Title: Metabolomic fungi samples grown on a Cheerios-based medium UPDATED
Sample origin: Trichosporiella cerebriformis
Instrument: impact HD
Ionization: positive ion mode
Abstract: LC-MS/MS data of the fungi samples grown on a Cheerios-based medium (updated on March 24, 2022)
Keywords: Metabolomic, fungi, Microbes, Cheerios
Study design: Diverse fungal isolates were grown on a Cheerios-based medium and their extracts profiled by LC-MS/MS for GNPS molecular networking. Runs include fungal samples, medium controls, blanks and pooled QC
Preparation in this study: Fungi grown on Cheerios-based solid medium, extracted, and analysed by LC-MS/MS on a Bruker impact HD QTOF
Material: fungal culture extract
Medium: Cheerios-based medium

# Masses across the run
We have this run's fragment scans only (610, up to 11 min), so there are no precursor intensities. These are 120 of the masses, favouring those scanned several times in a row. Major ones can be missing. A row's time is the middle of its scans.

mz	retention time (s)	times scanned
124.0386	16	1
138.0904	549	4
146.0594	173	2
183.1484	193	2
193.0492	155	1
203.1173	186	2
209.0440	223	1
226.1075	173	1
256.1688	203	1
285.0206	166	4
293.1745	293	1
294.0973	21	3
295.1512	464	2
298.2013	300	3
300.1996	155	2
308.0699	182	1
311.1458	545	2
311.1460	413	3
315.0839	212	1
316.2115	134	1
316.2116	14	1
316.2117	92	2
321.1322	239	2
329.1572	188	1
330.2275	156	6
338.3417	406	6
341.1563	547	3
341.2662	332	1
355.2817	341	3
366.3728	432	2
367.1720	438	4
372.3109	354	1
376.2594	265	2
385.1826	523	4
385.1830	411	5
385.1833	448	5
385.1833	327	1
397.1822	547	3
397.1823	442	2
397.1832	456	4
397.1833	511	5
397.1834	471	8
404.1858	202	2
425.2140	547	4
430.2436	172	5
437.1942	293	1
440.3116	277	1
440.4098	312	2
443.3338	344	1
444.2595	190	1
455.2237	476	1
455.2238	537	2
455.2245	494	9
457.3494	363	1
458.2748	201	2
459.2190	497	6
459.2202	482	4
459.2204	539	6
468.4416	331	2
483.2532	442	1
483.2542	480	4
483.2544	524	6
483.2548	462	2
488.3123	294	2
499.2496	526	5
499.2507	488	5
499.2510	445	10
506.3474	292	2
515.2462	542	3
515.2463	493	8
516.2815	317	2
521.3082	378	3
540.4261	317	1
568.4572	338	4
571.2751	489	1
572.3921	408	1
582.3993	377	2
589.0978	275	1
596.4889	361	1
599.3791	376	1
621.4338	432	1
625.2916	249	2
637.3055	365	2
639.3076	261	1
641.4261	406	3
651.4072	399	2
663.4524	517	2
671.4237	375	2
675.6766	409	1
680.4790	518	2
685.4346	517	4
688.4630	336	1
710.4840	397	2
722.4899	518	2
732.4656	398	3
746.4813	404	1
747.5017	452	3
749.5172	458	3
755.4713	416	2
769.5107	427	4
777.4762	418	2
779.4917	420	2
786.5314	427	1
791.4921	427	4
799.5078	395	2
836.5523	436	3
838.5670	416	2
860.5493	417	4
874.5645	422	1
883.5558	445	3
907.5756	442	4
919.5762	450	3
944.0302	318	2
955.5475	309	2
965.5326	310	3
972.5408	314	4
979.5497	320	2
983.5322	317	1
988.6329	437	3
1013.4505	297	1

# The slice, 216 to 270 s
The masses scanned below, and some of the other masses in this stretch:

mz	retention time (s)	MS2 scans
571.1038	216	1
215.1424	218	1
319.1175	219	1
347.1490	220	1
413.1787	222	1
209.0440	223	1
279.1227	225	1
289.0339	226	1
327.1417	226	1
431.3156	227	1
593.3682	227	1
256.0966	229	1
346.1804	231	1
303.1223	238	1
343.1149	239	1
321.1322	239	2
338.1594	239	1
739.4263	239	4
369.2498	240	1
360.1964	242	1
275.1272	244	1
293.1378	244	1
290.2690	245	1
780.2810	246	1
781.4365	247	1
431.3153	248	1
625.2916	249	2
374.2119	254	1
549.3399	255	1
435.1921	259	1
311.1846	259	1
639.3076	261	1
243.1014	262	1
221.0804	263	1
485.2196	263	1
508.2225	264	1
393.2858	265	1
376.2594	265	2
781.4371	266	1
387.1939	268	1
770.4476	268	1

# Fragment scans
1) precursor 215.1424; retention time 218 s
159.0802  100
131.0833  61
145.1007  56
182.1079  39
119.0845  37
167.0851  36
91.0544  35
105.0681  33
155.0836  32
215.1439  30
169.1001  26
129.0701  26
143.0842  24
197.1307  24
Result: Ion formula C15H19O+; adduct and structure open.
Peaks: 91.0544: C7H7+ | 119.0845: C9H11+ loss of C6H8O | 129.0701: C10H9+ loss of C5H10O | 143.0842: C11H11+ loss of C4H8O | 145.1007: C11H13+ loss of C4H6O | 159.0802: C11H11O+ loss of C4H8 | 167.0851: C13H11+ | 169.1001: C13H13+ loss of C2H6O | 182.1079: C14H14+• | 197.1307: C15H17+ loss of H2O | 215.1439: C15H19O+ precursor

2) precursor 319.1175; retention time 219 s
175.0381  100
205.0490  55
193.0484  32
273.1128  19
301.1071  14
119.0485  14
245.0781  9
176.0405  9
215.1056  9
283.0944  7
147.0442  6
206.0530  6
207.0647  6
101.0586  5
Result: C17H19O6+; most likely C17H18O6 as [M+H]+. No structure assigned.
Peaks: 101.0586: C5H9O2+ | 119.0485: C8H7O+ | 147.0442: C9H7O2+ | 175.0381: C10H7O3+ | 193.0484: C10H9O4+ | 205.0490: C11H9O4+ | 207.0647: C11H11O4+ | 215.1056: C14H15O2+ | 245.0781: C14H13O4+ loss of C3H6O2 | 283.0944: C17H15O4+ loss of 2 H2O | 301.1071: C17H17O5+ loss of H2O
Possible structures for C17H18O6 [M+H]+ (probability): CC(=CCc1c(O)c2c(c(C)c1C=O)COC2=O)CCC(=O)O: 10% | other: 90%

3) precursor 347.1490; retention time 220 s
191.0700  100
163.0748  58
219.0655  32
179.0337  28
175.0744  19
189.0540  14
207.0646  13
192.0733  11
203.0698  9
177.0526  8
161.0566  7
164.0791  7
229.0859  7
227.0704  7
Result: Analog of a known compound (COc1cc(O)c2c(c1)C=CCC(=O)C(O)C(O)CCCC(C)OC2=O); mass difference -18.0106, -H2O. Ion formula C19H23O6+. Treat the relationship as a lead only.
Peaks: 163.0748: C10H11O2+ | 175.0744: C11H11O2+ | 177.0526: C10H9O3+ | 179.0337: C9H7O4+ | 189.0540: C11H9O3+ | 191.0700: C11H11O3+ | 203.0698: C12H11O3+ | 207.0646: C11H11O4+ | 219.0655: C12H11O4+

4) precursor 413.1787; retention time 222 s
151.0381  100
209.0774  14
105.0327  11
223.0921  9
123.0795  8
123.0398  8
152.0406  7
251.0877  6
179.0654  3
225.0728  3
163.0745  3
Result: Best ion formula, uncertain: C20H29O9+. This scan alone may not settle the call.
Peaks: 105.0327: C7H5O+ | 151.0381: C8H7O3+

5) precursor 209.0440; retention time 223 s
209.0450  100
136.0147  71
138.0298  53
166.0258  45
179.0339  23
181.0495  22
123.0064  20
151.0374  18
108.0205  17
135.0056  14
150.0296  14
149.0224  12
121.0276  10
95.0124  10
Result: Ion formula C10H9O5+; adduct and structure open.
Peaks: 95.0124: C5H3O2+ | 108.0205: C6H4O2+• | 121.0276: C7H5O2+ loss of C3H4O3 | 136.0147: C7H4O3+• | 138.0298: C7H6O3+• | 149.0224: C8H5O3+ loss of C2H4O2 | 150.0296: C8H6O3+• | 151.0374: C8H7O3+ loss of C2H2O2 | 166.0258: C8H6O4+• | 179.0339: C9H7O4+ loss of CH2O | 181.0495: C9H9O4+ loss of CO | 209.0450: C10H9O5+ precursor

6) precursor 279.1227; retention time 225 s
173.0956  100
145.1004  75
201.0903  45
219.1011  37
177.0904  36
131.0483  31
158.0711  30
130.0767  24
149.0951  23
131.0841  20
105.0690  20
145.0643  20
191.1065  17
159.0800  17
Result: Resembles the [M+H]+ spectrum of Eremofortin A (CC(=O)OC1C2OC2C2=CC(=O)C3(CC2(C)C1C)OC3(C)C, m/z 307.1540); the precursor differs by -C2H4. So [M+H]+ of C15H18O5. The link is tentative.
Peaks: 105.0690: C8H9+ | 131.0483: C9H7O+ | 131.0841: C10H11+ | 145.0643: C10H9O+ | 145.1004: C11H13+ | 149.0951: C10H13O+ | 158.0711: C11H10O+• | 159.0800: C11H11O+ | 173.0956: C12H13O+ | 177.0904: C11H13O2+ | 191.1065: C12H15O2+ loss of C3H4O3 | 201.0903: C13H13O2+ loss of C2H6O3 | 219.1011: C13H15O3+ loss of C2H4O2

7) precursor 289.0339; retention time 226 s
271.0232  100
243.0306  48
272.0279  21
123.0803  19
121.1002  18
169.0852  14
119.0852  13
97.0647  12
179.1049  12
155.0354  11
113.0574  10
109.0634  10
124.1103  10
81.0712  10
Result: C14H9O7+; most likely C14H8O7 as [M+H]+. No structure assigned.

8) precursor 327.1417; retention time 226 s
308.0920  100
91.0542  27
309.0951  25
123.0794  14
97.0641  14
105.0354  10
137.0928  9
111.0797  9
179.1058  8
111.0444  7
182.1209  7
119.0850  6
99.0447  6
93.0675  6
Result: Small ions: 119.0850 C9H11+, 111.0444 C6H7O2+, 91.0542 C7H7+. Possible markers: 91.0542 (benzyl or tropylium).

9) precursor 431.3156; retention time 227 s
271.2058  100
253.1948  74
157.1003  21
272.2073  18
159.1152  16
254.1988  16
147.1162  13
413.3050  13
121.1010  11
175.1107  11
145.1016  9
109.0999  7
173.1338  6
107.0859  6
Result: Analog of diosgenin (CC1CCC2(OC1)OC1CC3C4CC=C5CC(O)CCC5(C)C4CCC3(C)C1C2C); mass difference +15.9949, +O. Formula C27H42O4, [M+H]+. Reads as an extra oxygen (hydroxylated or oxidized form). Treat the relationship as a lead only.
Peaks: 107.0859: C8H11+ | 109.0999: C8H13+ | 121.1010: C9H13+ | 145.1016: C11H13+ | 147.1162: C11H15+ | 157.1003: C12H13+ | 159.1152: C12H15+ | 175.1107: C12H15O+ | 253.1948: C19H25+ | 271.2058: C19H27O+

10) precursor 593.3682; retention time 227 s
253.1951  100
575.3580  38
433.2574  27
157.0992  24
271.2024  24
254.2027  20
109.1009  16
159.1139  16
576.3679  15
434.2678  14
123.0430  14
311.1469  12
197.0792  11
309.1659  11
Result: C33H53O9+; most likely C33H52O9 as [M+H]+. No structure assigned. Likely class: Steroids and steroid derivatives.
Peaks: 109.1009: C8H13+ | 197.0792: C10H13O4+ | 253.1951: C19H25+ | 254.2027: C19H26+• | 311.1469: C16H23O6+ | 433.2574: C25H37O6+ | 575.3580: C33H51O8+ loss of H2O

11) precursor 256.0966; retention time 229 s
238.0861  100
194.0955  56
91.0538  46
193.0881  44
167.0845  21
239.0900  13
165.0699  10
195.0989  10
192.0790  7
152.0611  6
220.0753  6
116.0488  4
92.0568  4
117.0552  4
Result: C15H14NO3+; most likely C15H13NO3 as [M+H]+. No structure assigned.
Peaks: 91.0538: C7H7+ | 116.0488: C8H6N+ | 165.0699: C13H9+ loss of C2H5NO3 | 167.0845: C13H11+ loss of C2H3NO3 | 192.0790: C14H10N+ loss of CH2O2 + H2O | 193.0881: C14H11N+• | 194.0955: C14H12N+ loss of CH2O3 | 220.0753: C15H10NO+ loss of 2 H2O | 238.0861: C15H12NO2+ loss of H2O
Possible structures for C15H13NO3 [M+H]+ (probability): 4-(phenacylamino)benzoic acid, O=C(O)c1ccc(NCC(=O)c2ccccc2)cc1: 41% | O=C(O)c1ccc2c(c1)NC(O)c1ccccc1C2: 16% | other: 43%

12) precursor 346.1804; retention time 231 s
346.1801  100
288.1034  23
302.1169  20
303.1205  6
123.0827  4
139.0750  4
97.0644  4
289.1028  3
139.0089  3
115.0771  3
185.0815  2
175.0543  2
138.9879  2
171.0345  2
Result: Best ion formula, uncertain: C23H24NO2+.

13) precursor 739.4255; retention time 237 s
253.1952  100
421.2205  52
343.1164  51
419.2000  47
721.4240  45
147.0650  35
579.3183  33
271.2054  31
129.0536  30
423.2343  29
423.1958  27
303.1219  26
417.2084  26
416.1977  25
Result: Best ion formula, uncertain: C39H63O13+. Likely class: Steroids and steroid derivatives.
Peaks: 129.0536: C6H9O3+ | 147.0650: C6H11O4+ | 253.1952: C19H25+ | 271.2054: C19H27O+ | 303.1219: C17H19O5+ | 343.1164: C19H19O6+ | 417.2084: C20H33O9+ | 421.2205: C23H33O7+ | 423.2343: C23H35O7+
Possible structures for C39H62O13 [M+H]+ (probability): CC1OC(OC2C(OC3CCC4(C)C(=CCC5C4CCC4(C)C5CC5OC6(CCC(C)(CO)O6)C(C)C54)C3)OC(CO)C(O)C2O)C(O)C(O)C1O: 7% | CC1OC(OC2C(OC3CCC4(C)C(=CCC5C4CCC4(C)C5CC5OC6(CCC(CO)CO6)C(C)C54)C3)OC(CO)C(O)C2O)C(O)C(O)C1O: 7% | other: 86%

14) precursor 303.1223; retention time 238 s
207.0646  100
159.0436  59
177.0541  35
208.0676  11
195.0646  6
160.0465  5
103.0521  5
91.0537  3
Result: Ion formula C17H19O5+; adduct and structure open. Likely class: Isocoumarans.
Peaks: 159.0436: C10H7O2+ | 177.0541: C10H9O3+ | 195.0646: C10H11O4+ | 207.0646: C11H11O4+ loss of C6H8O

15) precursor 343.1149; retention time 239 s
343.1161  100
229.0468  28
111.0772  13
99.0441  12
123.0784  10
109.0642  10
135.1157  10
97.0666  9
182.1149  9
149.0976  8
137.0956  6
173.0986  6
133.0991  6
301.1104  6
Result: Best ion formula, uncertain: C17H20NaO6+.
Peaks: 99.0441: C5H7O2+ | 109.0642: C7H9O+ | 111.0772: C5H12NaO+ | 135.1157: C10H15+ | 137.0956: C9H13O+ | 343.1161: C17H20NaO6+ precursor
Possible structures for C17H20O6 [M+Na]+ (probability): mycophenolic acid, COc1c(C)c2c(c(O)c1CC=C(C)CCC(=O)O)C(=O)OC2: 10% | COc1c(C)c2c(c(O)c1CC=C(C)CCC(=O)O)CC(=O)O2: 6% | COc1c(C)c2c(c(O)c1CC=CCC(C)C(=O)O)C(=O)OC2: 6% | COc1c(C)c2c(c(O)c1CC=C(C)CCC(=O)O)C(=O)CO2: 5% | COc1c(C)c2c(c(O)c1CCC=CCCC(=O)O)C(=O)OC2: 4% | other: 69%

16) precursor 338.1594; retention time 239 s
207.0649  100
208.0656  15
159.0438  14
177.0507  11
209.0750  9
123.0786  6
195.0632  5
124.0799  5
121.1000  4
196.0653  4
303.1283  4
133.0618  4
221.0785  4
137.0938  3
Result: Tentatively mycophenolic acid, COc1c(C)c2c(c(O)c1CC=C(C)CCC(=O)O)C(=O)OC2 (C17H20O6, [M+NH4]+). Likely class: Isocoumarans.
Peaks: 121.1000: C9H13+ | 159.0438: C10H7O2+ | 195.0632: C10H11O4+ | 207.0649: C11H11O4+
Possible structures for C17H20O6 [M+NH4]+ (probability): mycophenolic acid, COc1c(C)c2c(c(O)c1CC=C(C)CCC(=O)O)C(=O)OC2: 53% | COc1c(C)c2c(c(O)c1CCC1(C)CCC(=O)O1)C(=O)OC2: 11% | COc1c(CC=C(C)CCC(=O)O)cc2c(c1C)C(O)OC2=O: 8% | COc1c(C)c2c(c3c1CCC(C)(CCC(=O)O)O3)C(=O)OC2: 8% | COc1c(C)c2c(c(O)c1CC=C(C)CCC(=O)O)C(=O)CO2: 6% | other: 14%

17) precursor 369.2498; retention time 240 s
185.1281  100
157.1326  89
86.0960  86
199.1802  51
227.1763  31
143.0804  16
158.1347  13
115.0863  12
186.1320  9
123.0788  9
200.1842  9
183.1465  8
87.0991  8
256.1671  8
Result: Ion formula C18H33N4O4+; adduct and structure open. Likely class: Carboxylic acids and derivatives.
Peaks: 86.0960: C5H12N+ | 115.0863: C5H11N2O+ | 143.0804: C6H11N2O2+ | 157.1326: C8H17N2O+ | 185.1281: C9H17N2O2+ | 199.1802: C11H23N2O+

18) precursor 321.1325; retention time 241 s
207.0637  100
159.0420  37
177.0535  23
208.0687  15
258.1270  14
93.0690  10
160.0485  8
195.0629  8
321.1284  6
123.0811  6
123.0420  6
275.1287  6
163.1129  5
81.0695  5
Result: Elutes with scan 16, and the two masses fit one molecule, C17H20O6, as [M+NH4]+ there and [M+H]+ here. That would make the ion C17H21O6+.
Peaks: 81.0695: C6H9+ | 93.0690: C7H9+ | 177.0535: C10H9O3+ | 195.0629: C10H11O4+ | 207.0637: C11H11O4+ | 321.1284: C17H21O6+ precursor
Possible structures for C17H20O6 [M+H]+ (probability): COc1c(C)c2c(c(O)c1CC=CCCCC(=O)O)C(=O)OC2: 20% | mycophenolic acid, COc1c(C)c2c(c(O)c1CC=C(C)CCC(=O)O)C(=O)OC2: 13% | COc1c(C)c2c(c(O)c1CCC(C)=CCC(=O)O)C(=O)OC2: 5% | COc1c(CC=C(C)CCC(=O)O)c(O)c(C)c2c1C(=O)OC2: 3% | COc1c(C)c2c(c(O)c1CC=C(C)CCC(=O)O)CC(=O)O2: 3% | other: 56%

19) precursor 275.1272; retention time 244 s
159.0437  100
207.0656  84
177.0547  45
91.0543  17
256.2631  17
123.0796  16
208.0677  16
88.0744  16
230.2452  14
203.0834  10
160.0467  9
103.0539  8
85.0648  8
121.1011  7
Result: C16H19O4+; most likely C16H18O4 as [M+H]+. No structure assigned.
Peaks: 85.0648: C5H9O+ | 91.0543: C7H7+ | 103.0539: C8H7+ | 121.1011: C9H13+ | 159.0437: C10H7O2+ | 177.0547: C10H9O3+ loss of C6H10O | 203.0834: C16H11+ | 207.0656: C11H11O4+ loss of C5H8
Possible structures for C16H18O4 [M+H]+ (probability): C=CC(C)=CCc1c(O)c2c(c(C)c1OC)COC2=O: 19% | other: 81%

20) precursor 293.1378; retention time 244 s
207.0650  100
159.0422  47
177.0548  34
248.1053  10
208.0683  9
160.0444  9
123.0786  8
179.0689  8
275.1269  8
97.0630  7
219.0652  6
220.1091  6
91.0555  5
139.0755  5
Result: C16H21O5+; most likely C16H20O5 as [M+H]+. No structure assigned. Likely class: Isocoumarans.
Peaks: 139.0755: C8H11O2+ | 159.0422: C10H7O2+ | 177.0548: C10H9O3+ | 179.0689: C10H11O3+ | 207.0650: C11H11O4+ loss of C5H10O | 219.0652: C12H11O4+ loss of C4H10O | 275.1269: C16H19O4+ loss of H2O
Possible structures for C16H20O5 [M+H]+ (probability): COCC(C)=CCc1c(O)c2c(c(C)c1OC)COC2=O: 13% | COc1c(C)c2c(c(O)c1CCC(C)C(C)=O)C(=O)OC2: 8% | COc1c(C)c2c(c(O)c1CC=C(C)CCO)C(=O)OC2 (in silico): 6% | other: 73%

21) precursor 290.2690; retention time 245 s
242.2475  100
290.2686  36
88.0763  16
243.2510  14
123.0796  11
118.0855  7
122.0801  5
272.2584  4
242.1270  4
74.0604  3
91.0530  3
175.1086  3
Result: C16H36NO3+; most likely C16H35NO3 as [M+H]+. No structure assigned. Likely class: Organonitrogen compounds.
Peaks: 88.0763: C4H10NO+ | 118.0855: C5H12NO2+ | 122.0801: C4H12NO3+ | 242.2475: C15H32NO+ loss of CH4O2 | 290.2686: C16H36NO3+ precursor
Possible structures for C16H35NO3 [M+H]+ (probability): N,N-bis(2-hydroxyethyl)dodecan-1-amine oxide, CCCCCCCCCCCC[N+]([O-])(CCO)CCO: 46% | other: 54%

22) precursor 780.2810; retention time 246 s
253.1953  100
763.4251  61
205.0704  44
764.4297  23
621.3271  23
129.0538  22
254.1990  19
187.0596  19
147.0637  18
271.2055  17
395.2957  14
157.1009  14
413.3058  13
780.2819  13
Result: Small ions: 157.1009 C12H13+.

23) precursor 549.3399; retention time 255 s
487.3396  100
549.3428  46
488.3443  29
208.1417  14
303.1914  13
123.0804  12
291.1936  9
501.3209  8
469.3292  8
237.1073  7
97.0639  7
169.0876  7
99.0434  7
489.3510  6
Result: Best ion formula, uncertain: C29H50NaO8+. This scan alone may not settle the call.
Peaks: 97.0639: C6H9O+ | 99.0434: C5H7O2+ | 237.1073: C11H18NaO4+ | 303.1914: C17H28NaO3+ | 469.3292: C28H46NaO4+ loss of CH4O4 | 487.3396: C28H48NaO5+ loss of CH2O3 | 549.3428: C29H50NaO8+ precursor

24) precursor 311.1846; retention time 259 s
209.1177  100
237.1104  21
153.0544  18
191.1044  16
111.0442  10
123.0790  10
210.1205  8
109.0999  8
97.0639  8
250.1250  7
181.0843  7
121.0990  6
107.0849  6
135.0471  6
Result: C17H27O5+; most likely C17H26O5 as [M+H]+. No structure assigned.

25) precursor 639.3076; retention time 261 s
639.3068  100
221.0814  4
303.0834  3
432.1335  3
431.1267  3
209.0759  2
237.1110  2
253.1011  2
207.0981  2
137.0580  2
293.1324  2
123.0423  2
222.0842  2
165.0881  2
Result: Unknown.

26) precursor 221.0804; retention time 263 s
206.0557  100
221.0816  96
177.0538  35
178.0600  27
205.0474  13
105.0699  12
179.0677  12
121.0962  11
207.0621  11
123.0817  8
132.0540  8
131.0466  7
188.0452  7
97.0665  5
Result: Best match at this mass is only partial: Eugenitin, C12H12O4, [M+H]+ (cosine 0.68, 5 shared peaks). Tentative formulas, best first: C12H13O4+, score 0.96. If C12H13O4+: assigned product ions: 205.0474 C11H9O4+, 177.0538 C10H9O3+, 105.0699 C8H9+.

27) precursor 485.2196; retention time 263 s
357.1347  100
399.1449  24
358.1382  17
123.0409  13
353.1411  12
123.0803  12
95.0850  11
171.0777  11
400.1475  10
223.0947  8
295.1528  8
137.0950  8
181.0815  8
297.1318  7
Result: C28H29N4O4+; most likely C28H28N4O4 as [M+H]+. No structure assigned. Likely class: Indoles and derivatives. This scan alone may not settle the call.
Peaks: 95.0850: C7H11+ | 137.0950: C9H13O+ | 171.0777: C10H9N3+• | 223.0947: C12H15O4+ | 295.1528: C17H19N4O+ | 297.1318: C16H17N4O2+ | 353.1411: C24H19NO2+•
Possible structures for C28H28N4O4 [M+H]+ (probability): 5-N-Acetyl-15b-hydroxyardeemin, C=CC(C)(C)C12CC3(O)c4nc5ccccc5c(=O)n4C(C)C(=O)N3C1N(C(C)=O)c1ccccc12: 39% | 5-N-acetyl-16alpha-hydroxyardeemin, C=CC(C)(C)C12c3ccccc3N(C(C)=O)C1N1C(=O)C(C)n3c(nc4ccccc4c3=O)C1C2O: 11% | other: 50%

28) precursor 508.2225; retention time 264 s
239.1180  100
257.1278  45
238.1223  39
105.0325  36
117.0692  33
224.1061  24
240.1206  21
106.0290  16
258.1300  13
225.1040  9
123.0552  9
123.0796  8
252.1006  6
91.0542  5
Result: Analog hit: Asperphenamate | O=C(NC(COC(=O)C(Cc1ccccc1)NC(=O)c1ccccc1)Cc1ccccc1)c1ccccc1 | [M+H]+ | delta +0.9952 | +N -CH. So [M+H]+ of C31H29N3O4. Treat the relationship as a lead only.
Peaks: 105.0325: C7H5O+ | 106.0290: C6H4NO+ | 117.0692: C9H9+ | 123.0552: C6H7N2O+ | 224.1061: C15H14NO+ | 238.1223: C16H16NO+ | 239.1180: C15H15N2O+ | 252.1006: C16H14NO2+ | 257.1278: C15H17N2O2+

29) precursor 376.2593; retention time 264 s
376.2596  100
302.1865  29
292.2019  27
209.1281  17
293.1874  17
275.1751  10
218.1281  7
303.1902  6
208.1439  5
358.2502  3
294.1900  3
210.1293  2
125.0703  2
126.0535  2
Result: Likely CC(C)(C)C(=O)Nc1cc(NC(=O)C(C)(C)C)cc(NC(=O)C(C)(C)C)c1 (C21H33N3O3, [M+H]+). Likely class: Benzene and substituted derivatives.
Peaks: 125.0703: C6H9N2O+ | 126.0535: C6H8NO2+ | 208.1439: C11H18N3O+ | 209.1281: C11H17N2O2+ | 218.1281: C12H16N3O+ | 275.1751: C16H23N2O2+ | 376.2596: C21H34N3O3+ precursor
Possible structures for C21H33N3O3 [M+H]+ (probability): CC(C)(C)C(=O)Nc1cc(NC(=O)C(C)(C)C)cc(NC(=O)C(C)(C)C)c1: 71% | other: 29%

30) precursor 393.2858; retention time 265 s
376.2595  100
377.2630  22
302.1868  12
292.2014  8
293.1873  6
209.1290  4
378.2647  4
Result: Elutes with scan 29, and together they fit one molecule, C21H33N3O3, as [M+H]+ there and [M+NH4]+ here. Tentatively CC(C)(C)C(=O)Nc1cc(NC(=O)C(C)(C)C)cc(NC(=O)C(C)(C)C)c1 (C21H33N3O3, [M+NH4]+). Likely class: Benzene and substituted derivatives.
Peaks: 292.2014: C16H26N3O2+ | 302.1868: C19H26O3+• | 376.2595: C21H34N3O3+ loss of NH3
Possible structures for C21H33N3O3 [M+NH4]+ (probability): CC(C)(C)C(=O)Nc1cc(NC(=O)C(C)(C)C)cc(NC(=O)C(C)(C)C)c1: 67% | N-[3,5-bis(2-methylbutanoylamino)phenyl]-2-methylbutanamide, CCC(C)C(=O)Nc1cc(NC(=O)C(C)CC)cc(NC(=O)C(C)CC)c1: 5% | other: 28%

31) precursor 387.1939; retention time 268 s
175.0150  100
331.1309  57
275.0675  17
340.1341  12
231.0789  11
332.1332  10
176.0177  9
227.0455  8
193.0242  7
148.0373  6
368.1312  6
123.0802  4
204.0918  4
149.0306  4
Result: Best ion formula, uncertain: C19H32O6P+.
Peaks: 175.0150: C6H8O4P+ | 193.0242: C6H10O5P+ | 227.0455: C10H12O4P+ | 275.0675: C11H16O6P+ | 331.1309: C15H24O6P+ loss of C4H8
Possible structures for C19H31O6P [M+H]+ (probability): CC(C)(C)c1ccc(OP2(=O)OCC(CO)(CO)CO2)c(C(C)(C)C)c1 (in silico): 18% | other: 82%

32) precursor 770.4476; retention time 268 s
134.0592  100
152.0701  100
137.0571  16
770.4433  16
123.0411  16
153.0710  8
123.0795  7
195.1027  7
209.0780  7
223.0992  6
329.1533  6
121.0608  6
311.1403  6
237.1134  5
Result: Best ion formula, uncertain: C43H64NO11+.
Peaks: 134.0592: C8H8NO+ | 152.0701: C8H10NO2+ | 311.1403: C23H19O+ | 329.1533: C23H21O2+ | 770.4433: C43H64NO11+ precursor
Possible structures for C43H63NO11 [M+H]+ (probability): CNc1ccccc1C(=O)OC1CC2(C)C(O)CC3(C)C4(C)CCC5C(C)(CO)C(OC6OCC(O)C(O)C6O)CCC5(C)C4CC4OC43C2CC1(C)C=O: 15% | CNc1ccccc1C(=O)OC1CC2(C)C(O)CC3(C)C4(C)CCC5C(C)(C)C(OC6OCC(O)C(O)C6O)CCC5(C)C4CC4OC43C2C(O)C1(C)C=O (in silico): 3% | other: 82%

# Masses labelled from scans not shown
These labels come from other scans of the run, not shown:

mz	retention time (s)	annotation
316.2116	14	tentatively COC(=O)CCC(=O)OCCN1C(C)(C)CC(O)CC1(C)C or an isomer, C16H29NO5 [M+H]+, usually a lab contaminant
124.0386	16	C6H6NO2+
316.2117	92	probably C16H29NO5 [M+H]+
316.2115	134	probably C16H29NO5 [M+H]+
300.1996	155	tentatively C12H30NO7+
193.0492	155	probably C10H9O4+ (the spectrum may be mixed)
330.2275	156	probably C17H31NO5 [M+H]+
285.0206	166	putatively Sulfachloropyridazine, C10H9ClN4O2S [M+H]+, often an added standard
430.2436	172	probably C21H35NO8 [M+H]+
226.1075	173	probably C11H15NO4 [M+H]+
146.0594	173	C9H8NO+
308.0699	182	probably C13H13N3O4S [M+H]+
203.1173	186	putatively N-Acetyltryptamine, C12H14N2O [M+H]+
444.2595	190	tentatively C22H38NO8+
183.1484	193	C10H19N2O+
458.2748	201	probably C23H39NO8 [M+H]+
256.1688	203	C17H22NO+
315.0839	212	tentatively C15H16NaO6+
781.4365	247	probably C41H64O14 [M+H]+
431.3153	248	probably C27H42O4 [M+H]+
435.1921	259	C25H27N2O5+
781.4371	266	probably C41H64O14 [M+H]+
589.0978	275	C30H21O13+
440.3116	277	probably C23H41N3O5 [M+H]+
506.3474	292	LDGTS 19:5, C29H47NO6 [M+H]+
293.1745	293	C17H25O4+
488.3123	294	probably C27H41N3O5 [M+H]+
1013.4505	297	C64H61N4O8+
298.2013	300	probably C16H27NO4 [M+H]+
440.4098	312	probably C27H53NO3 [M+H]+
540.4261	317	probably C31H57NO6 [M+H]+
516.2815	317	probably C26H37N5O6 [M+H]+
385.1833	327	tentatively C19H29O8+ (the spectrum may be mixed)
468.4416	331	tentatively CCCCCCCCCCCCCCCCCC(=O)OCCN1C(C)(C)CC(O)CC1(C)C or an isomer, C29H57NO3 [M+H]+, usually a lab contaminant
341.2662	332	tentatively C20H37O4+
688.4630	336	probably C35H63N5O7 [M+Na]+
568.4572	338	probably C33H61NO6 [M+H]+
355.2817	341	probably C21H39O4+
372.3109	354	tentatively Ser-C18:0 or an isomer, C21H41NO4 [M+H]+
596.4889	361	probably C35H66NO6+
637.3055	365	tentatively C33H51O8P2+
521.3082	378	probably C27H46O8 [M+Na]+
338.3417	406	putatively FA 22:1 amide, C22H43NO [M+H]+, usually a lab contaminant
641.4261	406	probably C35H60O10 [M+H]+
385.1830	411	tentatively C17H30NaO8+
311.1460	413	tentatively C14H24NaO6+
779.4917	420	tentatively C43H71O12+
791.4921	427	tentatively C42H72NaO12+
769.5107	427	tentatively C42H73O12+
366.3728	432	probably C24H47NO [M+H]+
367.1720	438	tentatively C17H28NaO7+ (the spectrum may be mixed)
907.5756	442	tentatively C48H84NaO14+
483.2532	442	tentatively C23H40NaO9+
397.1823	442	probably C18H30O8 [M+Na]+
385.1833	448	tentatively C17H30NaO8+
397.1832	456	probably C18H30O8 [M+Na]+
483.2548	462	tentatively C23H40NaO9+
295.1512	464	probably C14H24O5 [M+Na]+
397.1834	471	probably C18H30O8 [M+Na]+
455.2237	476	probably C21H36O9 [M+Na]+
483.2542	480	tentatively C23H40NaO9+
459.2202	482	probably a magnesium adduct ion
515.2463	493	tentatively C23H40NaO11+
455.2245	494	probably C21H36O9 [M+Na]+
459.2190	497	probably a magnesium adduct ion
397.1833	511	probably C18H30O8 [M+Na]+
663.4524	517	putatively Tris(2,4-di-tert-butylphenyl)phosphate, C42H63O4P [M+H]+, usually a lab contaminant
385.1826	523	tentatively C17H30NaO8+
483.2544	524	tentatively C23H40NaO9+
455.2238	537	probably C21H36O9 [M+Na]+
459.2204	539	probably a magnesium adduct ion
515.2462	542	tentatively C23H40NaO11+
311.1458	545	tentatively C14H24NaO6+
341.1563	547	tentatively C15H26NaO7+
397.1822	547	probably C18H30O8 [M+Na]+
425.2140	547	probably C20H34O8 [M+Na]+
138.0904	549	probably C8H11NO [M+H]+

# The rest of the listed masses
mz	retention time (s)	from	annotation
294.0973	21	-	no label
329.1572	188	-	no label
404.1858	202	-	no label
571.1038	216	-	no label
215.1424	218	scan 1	C15H19O+
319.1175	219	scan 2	probably C17H18O6 [M+H]+
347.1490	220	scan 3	C19H23O6+
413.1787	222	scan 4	tentatively C20H29O9+
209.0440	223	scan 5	C10H9O5+
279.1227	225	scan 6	probably C15H18O5 [M+H]+
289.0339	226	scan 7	probably C14H8O7 [M+H]+
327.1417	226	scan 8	no label
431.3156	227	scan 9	probably C27H42O4 [M+H]+
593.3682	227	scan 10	probably C33H52O9 [M+H]+
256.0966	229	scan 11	probably C15H13NO3 [M+H]+
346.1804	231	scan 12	tentatively C23H24NO2+
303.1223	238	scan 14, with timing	probably [M+H-H2O]+ of the molecule that gives 338.1594 (tentatively mycophenolic acid)
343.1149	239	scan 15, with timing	probably [M+Na]+ of the molecule that gives 338.1594 (tentatively mycophenolic acid)
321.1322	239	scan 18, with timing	probably [M+H]+ of the molecule that gives 338.1594 (tentatively mycophenolic acid)
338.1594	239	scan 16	tentatively mycophenolic acid, C17H20O6 [M+NH4]+
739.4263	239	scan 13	tentatively C39H63O13+
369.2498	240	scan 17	C18H33N4O4+
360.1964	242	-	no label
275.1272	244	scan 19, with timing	probably [M+H-H2O]+ of the molecule that gives 293.1378 (C16H20O5)
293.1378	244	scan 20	probably C16H20O5 [M+H]+
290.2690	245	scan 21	probably C16H35NO3 [M+H]+
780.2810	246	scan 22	no label
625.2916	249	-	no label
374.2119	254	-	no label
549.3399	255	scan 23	tentatively C29H50NaO8+
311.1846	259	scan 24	probably C17H26O5 [M+H]+
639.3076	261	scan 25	no label
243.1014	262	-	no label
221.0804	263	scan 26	no label
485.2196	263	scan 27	probably C28H28N4O4 [M+H]+
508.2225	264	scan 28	probably C31H29N3O4 [M+H]+
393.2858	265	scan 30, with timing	probably [M+NH4]+ of the molecule that gives 376.2594 (C21H33N3O3), usually a lab contaminant
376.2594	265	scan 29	likely CC(C)(C)C(=O)Nc1cc(NC(=O)C(C)(C)C)cc(NC(=O)C(C)(C)C)c1, C21H33N3O3 [M+H]+, usually a lab contaminant
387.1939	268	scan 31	tentatively C19H32O6P+
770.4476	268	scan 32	tentatively C43H64NO11+
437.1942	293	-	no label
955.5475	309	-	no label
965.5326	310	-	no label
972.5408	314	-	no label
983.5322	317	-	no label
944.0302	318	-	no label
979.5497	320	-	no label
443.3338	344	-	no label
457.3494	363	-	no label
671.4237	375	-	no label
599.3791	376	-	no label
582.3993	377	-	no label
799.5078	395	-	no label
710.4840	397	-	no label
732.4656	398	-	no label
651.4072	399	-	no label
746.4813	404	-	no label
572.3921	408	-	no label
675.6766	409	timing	probably [2M+H]+ of the molecule that gives 338.3417 (putatively FA 22:1 amide), usually a lab contaminant
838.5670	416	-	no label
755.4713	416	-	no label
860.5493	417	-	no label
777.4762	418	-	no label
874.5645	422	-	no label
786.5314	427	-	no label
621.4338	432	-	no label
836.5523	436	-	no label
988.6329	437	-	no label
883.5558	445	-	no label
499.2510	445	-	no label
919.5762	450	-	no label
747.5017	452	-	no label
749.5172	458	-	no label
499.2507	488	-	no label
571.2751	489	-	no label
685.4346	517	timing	probably [M+Na]+ of the molecule that gives 663.4524 (putatively Tris(2,4-di-tert-butylphenyl)phosphate), usually a lab contaminant
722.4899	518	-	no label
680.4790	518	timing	probably [M+NH4]+ of the molecule that gives 663.4524 (putatively Tris(2,4-di-tert-butylphenyl)phosphate), usually a lab contaminant
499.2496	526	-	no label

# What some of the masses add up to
- At 239 s, 4 masses probably come from one molecule, tentatively mycophenolic acid (C17H20O6): 338.1594 [M+NH4]+, 321.1322 [M+H]+, 343.1149 [M+Na]+ and 303.1223 [M+H-H2O]+.
- At 244 s, 2 masses probably come from one molecule, C16H20O5: 293.1378 [M+H]+ and 275.1272 [M+H-H2O]+.
- At 265 s, 2 masses probably come from one molecule, likely CC(C)(C)C(=O)Nc1cc(NC(=O)C(C)(C)C)cc(NC(=O)C(C)(C)C)c1 (C21H33N3O3), usually a lab contaminant: 376.2594 [M+H]+ and 393.2858 [M+NH4]+.
- At 406 s, 2 masses probably come from one molecule, putatively FA 22:1 amide (C22H43NO), usually a lab contaminant: 338.3417 [M+H]+ and 675.6766 [2M+H]+.
- At 517 s, 3 masses probably come from one molecule, putatively Tris(2,4-di-tert-butylphenyl)phosphate (C42H63O4P), usually a lab contaminant: 663.4524 [M+H]+, 685.4346 [M+Na]+ and 680.4790 [M+NH4]+.